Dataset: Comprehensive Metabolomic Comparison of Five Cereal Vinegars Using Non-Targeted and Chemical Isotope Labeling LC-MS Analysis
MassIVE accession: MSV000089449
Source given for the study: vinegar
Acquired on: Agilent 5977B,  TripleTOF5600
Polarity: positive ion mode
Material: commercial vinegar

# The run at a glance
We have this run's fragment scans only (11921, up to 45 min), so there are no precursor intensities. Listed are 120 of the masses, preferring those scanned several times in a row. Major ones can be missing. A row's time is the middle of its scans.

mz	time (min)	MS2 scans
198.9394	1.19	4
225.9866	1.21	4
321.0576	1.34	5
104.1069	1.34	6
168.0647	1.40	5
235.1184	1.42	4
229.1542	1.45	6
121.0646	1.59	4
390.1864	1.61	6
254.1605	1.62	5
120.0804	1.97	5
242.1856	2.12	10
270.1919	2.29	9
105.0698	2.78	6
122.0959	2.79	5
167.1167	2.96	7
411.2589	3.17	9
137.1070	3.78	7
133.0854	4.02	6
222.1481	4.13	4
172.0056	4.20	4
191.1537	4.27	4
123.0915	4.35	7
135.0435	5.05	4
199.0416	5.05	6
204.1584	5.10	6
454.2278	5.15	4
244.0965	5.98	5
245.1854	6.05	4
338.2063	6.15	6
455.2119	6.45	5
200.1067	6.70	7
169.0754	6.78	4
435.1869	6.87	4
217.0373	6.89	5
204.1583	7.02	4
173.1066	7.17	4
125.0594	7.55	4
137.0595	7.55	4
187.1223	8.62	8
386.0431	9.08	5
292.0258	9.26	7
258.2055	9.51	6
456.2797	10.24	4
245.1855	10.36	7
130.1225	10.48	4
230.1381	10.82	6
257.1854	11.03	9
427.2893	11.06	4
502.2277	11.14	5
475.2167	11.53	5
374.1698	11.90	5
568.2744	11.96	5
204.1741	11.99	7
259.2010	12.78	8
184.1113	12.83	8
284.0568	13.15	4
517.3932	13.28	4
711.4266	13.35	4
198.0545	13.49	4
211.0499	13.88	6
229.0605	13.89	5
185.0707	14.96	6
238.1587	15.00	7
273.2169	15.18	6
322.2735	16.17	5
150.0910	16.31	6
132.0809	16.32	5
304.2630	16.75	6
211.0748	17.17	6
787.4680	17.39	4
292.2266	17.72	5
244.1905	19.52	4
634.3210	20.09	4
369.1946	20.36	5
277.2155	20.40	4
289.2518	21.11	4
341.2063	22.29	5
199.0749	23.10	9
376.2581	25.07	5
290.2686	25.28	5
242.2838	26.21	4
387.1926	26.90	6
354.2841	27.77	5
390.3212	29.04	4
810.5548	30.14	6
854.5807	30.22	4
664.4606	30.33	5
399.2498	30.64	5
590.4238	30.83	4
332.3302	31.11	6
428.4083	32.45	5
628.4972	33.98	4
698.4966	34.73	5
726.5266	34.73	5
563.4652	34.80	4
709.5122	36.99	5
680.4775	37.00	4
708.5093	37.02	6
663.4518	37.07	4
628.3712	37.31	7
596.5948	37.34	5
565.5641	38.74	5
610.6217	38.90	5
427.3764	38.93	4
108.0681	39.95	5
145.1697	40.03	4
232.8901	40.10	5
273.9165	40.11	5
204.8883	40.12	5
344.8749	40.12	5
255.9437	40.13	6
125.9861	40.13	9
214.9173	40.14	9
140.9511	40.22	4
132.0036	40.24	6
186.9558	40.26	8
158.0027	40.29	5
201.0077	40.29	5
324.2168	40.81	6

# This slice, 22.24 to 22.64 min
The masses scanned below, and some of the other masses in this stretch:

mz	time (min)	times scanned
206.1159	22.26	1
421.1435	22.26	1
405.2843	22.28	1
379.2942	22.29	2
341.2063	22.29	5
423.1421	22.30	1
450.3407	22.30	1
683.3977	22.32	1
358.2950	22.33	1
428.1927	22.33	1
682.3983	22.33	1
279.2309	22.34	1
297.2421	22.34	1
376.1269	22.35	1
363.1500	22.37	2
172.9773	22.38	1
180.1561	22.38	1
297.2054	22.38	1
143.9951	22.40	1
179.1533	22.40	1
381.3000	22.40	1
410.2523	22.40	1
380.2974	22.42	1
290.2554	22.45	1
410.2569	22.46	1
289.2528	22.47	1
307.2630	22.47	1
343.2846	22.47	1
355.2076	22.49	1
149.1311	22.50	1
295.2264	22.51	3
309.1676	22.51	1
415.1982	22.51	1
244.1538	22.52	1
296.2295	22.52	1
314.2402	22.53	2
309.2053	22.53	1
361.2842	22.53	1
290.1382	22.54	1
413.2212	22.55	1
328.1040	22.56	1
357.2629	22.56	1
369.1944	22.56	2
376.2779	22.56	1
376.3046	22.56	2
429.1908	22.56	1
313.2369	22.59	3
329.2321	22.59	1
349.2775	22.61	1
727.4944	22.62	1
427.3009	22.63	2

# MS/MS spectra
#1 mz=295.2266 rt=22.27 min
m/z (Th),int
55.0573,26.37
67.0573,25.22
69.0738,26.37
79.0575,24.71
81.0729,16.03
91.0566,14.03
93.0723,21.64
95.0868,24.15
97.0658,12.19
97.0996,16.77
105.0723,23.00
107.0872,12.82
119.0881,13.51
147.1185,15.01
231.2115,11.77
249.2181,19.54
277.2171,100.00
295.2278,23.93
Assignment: Composition C18H31O3+; not identified further. Much of the strong signal is not assigned to this ion.

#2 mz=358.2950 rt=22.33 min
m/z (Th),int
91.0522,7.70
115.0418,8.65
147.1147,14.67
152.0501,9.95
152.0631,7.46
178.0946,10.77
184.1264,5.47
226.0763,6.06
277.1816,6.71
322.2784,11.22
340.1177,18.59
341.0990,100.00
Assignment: Ion formula probably C20H40NO4+. This scan alone may not settle the call. Much of the strong signal is not assigned to this ion.

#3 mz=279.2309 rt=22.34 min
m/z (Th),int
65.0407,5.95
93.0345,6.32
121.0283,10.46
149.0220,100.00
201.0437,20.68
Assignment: Ion formula probably C18H31O2+. The call may need more than this one scan. Much of the strong signal is not assigned to this ion.

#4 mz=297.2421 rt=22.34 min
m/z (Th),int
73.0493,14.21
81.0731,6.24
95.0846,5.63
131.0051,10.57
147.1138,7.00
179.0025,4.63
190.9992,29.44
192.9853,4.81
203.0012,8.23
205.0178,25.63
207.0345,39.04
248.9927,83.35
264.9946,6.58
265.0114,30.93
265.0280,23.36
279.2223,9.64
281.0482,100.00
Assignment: Likely siloxane background ion. Confidence 0.95.

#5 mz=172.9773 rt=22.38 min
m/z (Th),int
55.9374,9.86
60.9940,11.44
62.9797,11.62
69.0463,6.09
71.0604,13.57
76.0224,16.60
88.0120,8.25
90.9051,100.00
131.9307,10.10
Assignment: Likely inorganic or metal-containing ion. Confidence 0.80.

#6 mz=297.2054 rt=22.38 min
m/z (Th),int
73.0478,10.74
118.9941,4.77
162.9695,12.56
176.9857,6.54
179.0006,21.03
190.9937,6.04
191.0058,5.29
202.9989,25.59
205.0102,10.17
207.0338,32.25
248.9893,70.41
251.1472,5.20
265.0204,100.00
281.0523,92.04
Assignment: Likely siloxane background ion. Confidence 0.95.

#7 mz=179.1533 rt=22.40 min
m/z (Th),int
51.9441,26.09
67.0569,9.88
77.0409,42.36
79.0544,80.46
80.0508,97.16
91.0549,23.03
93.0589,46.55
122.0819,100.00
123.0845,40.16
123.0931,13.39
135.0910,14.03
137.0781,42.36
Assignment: By mass alone: 122.0819 C4H12NO3+, 91.0549 C7H7+, 79.0544 C6H7+. Often a marker: 91.0549 (benzyl or tropylium); isomers are possible.

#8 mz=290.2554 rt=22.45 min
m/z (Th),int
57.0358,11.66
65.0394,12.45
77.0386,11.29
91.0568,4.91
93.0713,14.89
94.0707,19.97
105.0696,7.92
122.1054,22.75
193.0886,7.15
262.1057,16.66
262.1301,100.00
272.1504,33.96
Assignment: By mass alone: 77.0386 C6H5+, 65.0394 C5H5+.

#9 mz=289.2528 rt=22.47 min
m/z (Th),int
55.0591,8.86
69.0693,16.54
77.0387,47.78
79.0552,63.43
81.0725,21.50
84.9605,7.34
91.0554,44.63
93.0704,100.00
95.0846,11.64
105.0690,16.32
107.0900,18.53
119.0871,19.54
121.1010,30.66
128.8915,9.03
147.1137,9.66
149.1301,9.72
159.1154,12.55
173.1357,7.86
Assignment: Composition C20H33O+; not identified further. This scan alone may not settle the call. Confidence 0.95.
Annotated peaks: 69.0693 C5H9+; 77.0387 C6H5+; 79.0552 C6H7+; 91.0554 C7H7+; 93.0704 C7H9+; 95.0846 C7H11+; 105.0690 C8H9+; 121.1010 C9H13+

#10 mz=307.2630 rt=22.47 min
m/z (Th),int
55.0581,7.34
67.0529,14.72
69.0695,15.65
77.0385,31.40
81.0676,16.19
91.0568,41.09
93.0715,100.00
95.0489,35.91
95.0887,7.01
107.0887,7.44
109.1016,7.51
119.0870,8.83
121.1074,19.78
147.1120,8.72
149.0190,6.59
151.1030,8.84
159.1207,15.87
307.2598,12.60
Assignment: Composition C20H35O2+; not identified further. Another ion of the same compound would help confirm this. Much of the strong signal is not assigned to this ion.

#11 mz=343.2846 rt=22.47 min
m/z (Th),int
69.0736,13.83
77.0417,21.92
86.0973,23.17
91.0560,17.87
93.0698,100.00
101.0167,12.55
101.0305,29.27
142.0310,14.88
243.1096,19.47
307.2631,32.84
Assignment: Losses from the precursor: 2 H2O to 307.2631. By mass alone: 93.0698 C7H9+, 86.0973 C5H12N+. Often a marker: 86.0973 (leucine or isoleucine immonium); isomers are possible.

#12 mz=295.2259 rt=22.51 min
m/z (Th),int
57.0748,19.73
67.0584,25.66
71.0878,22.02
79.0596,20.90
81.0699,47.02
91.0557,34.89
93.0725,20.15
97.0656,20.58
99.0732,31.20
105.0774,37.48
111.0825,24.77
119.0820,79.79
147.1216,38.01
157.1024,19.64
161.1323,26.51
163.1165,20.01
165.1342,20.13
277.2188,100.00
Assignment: Composition C18H31O3+; not identified further. Much of the strong signal is not assigned to this ion.

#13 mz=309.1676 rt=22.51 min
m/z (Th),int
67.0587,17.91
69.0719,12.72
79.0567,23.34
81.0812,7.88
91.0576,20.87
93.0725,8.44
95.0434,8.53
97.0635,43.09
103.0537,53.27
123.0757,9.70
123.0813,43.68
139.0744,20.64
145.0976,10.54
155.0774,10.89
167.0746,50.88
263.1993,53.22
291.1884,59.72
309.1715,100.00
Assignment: By mass alone: 123.0813 C8H11O+, 103.0537 C8H7+.

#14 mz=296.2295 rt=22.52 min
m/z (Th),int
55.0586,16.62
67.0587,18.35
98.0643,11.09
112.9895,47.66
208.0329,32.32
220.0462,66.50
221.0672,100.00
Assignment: Composition C18H31O3+; not identified further. The selected precursor is its M+1 isotope peak.

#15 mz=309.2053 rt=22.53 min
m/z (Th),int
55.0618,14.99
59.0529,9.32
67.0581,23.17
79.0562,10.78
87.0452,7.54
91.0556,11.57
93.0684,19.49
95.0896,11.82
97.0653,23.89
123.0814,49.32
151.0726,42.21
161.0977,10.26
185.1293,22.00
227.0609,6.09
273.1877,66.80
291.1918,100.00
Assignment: Ion formula probably C18H29O4+.

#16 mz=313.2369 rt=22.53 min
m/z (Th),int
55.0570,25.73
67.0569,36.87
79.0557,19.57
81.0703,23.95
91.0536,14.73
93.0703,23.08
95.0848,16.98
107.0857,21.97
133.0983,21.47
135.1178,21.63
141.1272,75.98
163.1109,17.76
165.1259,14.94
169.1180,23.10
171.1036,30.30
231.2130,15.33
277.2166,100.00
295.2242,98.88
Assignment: Composition C18H33O4+; not identified further. This scan alone may not settle the call.

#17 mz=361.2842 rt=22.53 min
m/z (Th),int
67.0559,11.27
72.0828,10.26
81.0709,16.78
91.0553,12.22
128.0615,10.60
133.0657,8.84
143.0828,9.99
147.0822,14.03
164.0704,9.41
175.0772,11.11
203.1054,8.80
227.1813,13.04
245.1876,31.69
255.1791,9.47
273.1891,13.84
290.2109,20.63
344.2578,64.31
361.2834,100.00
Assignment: Composition C22H37N2O2+; not identified further. Confidence 0.96.
Annotated peaks: 81.0709 C6H9+; 91.0553 C7H7+; 128.0615 C10H8+•; 133.0657 C9H9O+; 164.0704 C9H10NO2+; 203.1054 C13H15O2+; 290.2109 C18H28NO2+ loss of C4H9N; 344.2578 C22H34NO2+ loss of NH3; 361.2834 precursor

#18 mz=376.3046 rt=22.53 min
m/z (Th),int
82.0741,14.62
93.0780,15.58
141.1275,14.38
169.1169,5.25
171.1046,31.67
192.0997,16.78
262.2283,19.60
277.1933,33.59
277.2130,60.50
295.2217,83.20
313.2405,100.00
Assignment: Ion formula probably C20H42NO5+. Much of the strong signal is not assigned to this ion.

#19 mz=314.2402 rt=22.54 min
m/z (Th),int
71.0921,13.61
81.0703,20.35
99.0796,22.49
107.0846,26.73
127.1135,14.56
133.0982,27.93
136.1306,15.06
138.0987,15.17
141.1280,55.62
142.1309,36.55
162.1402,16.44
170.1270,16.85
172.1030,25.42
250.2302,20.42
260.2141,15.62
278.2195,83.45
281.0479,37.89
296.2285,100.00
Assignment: Losses from the precursor: 2 H2O to 278.2195. By mass alone: 81.0703 C6H9+.

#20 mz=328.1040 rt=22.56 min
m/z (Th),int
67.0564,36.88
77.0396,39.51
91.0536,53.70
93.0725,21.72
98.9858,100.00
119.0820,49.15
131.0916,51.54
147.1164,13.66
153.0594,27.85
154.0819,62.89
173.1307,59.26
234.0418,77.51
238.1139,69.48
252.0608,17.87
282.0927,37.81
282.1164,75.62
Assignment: By mass alone: 147.1164 C11H15+, 77.0396 C6H5+.

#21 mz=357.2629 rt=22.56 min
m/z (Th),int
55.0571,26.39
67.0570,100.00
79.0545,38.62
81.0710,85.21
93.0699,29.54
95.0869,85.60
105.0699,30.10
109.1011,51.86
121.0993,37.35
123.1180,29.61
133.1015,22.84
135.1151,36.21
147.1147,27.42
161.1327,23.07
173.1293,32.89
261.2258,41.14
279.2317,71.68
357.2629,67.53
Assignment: By mass alone: 161.1327 C12H17+, 133.1015 C10H13+, 123.1180 C9H15+, 109.1011 C8H13+, 105.0699 C8H9+, 93.0699 C7H9+, 81.0710 C6H9+, 79.0545 C6H7+.

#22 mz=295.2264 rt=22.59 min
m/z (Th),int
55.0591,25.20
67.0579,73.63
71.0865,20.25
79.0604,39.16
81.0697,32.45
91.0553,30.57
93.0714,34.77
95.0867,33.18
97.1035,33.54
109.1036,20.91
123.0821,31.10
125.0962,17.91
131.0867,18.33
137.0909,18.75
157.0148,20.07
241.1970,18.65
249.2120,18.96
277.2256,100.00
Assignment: Composition C18H31O3+; not identified further. Much of the strong signal is not assigned to this ion.

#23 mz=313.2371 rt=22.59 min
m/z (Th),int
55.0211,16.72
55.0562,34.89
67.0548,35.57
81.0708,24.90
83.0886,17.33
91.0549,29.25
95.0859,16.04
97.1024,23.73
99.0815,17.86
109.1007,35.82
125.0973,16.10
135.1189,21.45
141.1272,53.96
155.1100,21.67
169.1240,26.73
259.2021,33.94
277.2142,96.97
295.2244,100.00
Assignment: Composition C18H33O4+; not identified further. This scan alone may not settle the call.

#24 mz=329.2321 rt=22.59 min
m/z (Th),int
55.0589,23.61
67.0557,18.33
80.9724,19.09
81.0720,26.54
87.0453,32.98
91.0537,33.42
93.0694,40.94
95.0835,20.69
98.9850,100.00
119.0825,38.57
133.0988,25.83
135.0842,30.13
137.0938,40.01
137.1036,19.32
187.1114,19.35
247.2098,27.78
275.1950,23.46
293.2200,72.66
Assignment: Ion formula probably C18H33O5+. Much of the strong signal is not assigned to this ion.

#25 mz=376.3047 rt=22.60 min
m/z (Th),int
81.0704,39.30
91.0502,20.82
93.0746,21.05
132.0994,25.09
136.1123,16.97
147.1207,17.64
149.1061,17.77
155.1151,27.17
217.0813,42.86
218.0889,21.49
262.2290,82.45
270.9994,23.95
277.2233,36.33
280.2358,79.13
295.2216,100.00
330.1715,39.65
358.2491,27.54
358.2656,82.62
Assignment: By mass alone: 136.1123 C9H14N+, 81.0704 C6H9+.

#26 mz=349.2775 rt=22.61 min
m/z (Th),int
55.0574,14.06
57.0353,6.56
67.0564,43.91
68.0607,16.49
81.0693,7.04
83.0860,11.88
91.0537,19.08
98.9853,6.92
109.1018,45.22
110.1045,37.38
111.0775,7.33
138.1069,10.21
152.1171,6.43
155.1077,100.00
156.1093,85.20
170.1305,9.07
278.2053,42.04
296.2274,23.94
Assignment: By mass alone: 109.1018 C8H13+, 91.0537 C7H7+, 83.0860 C6H11+, 81.0693 C6H9+. Often a marker: 91.0537 (benzyl or tropylium); isomers are possible.

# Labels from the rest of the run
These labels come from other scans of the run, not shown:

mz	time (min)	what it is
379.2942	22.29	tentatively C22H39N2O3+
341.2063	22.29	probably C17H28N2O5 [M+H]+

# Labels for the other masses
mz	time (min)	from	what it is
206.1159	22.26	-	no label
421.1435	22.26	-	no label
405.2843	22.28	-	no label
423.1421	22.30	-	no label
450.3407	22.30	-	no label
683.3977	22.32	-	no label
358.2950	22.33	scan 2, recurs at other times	tentatively C20H40NO4+ (the spectrum may be mixed) (perhaps background, or a peak's tail)
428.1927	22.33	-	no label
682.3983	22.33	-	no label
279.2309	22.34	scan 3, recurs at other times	tentatively C18H31O2+ (the spectrum may be mixed) (perhaps background, or a peak's tail)
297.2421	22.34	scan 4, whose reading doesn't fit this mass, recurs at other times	no label (perhaps background, or a peak's tail)
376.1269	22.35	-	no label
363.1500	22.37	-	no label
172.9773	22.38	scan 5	probably an inorganic or metal-containing ion
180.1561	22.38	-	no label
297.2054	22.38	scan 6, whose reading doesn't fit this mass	no label
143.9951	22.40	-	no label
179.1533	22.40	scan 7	no label
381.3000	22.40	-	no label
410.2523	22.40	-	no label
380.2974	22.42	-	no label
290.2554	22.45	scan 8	no label
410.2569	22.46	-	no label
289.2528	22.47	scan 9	probably C20H33O+
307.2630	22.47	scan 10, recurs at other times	probably C20H35O2+ (the spectrum may be mixed) (perhaps background, or a peak's tail)
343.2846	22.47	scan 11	no label
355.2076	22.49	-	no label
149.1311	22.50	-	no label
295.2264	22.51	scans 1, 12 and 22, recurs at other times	probably C18H31O3+ (the spectrum may be mixed) (perhaps background, or a peak's tail)
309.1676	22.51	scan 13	no label
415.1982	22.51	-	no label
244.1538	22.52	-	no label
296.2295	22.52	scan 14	perhaps an isotope peak of C18H31O3+
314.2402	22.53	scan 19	no label
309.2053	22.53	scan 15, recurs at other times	tentatively C18H29O4+ (perhaps background, or a peak's tail)
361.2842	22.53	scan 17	C22H37N2O2+
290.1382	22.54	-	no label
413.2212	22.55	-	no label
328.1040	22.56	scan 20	no label
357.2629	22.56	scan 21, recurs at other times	no label (perhaps background, or a peak's tail)
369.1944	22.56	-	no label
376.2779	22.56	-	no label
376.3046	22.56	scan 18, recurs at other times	tentatively C20H42NO5+ (the spectrum may be mixed) (perhaps background, or a peak's tail)
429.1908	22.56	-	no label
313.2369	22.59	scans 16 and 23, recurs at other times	probably C18H33O4+ (perhaps background, or a peak's tail)
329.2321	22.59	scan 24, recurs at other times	tentatively C18H33O5+ (the spectrum may be mixed) (perhaps background, or a peak's tail)
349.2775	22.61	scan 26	no label
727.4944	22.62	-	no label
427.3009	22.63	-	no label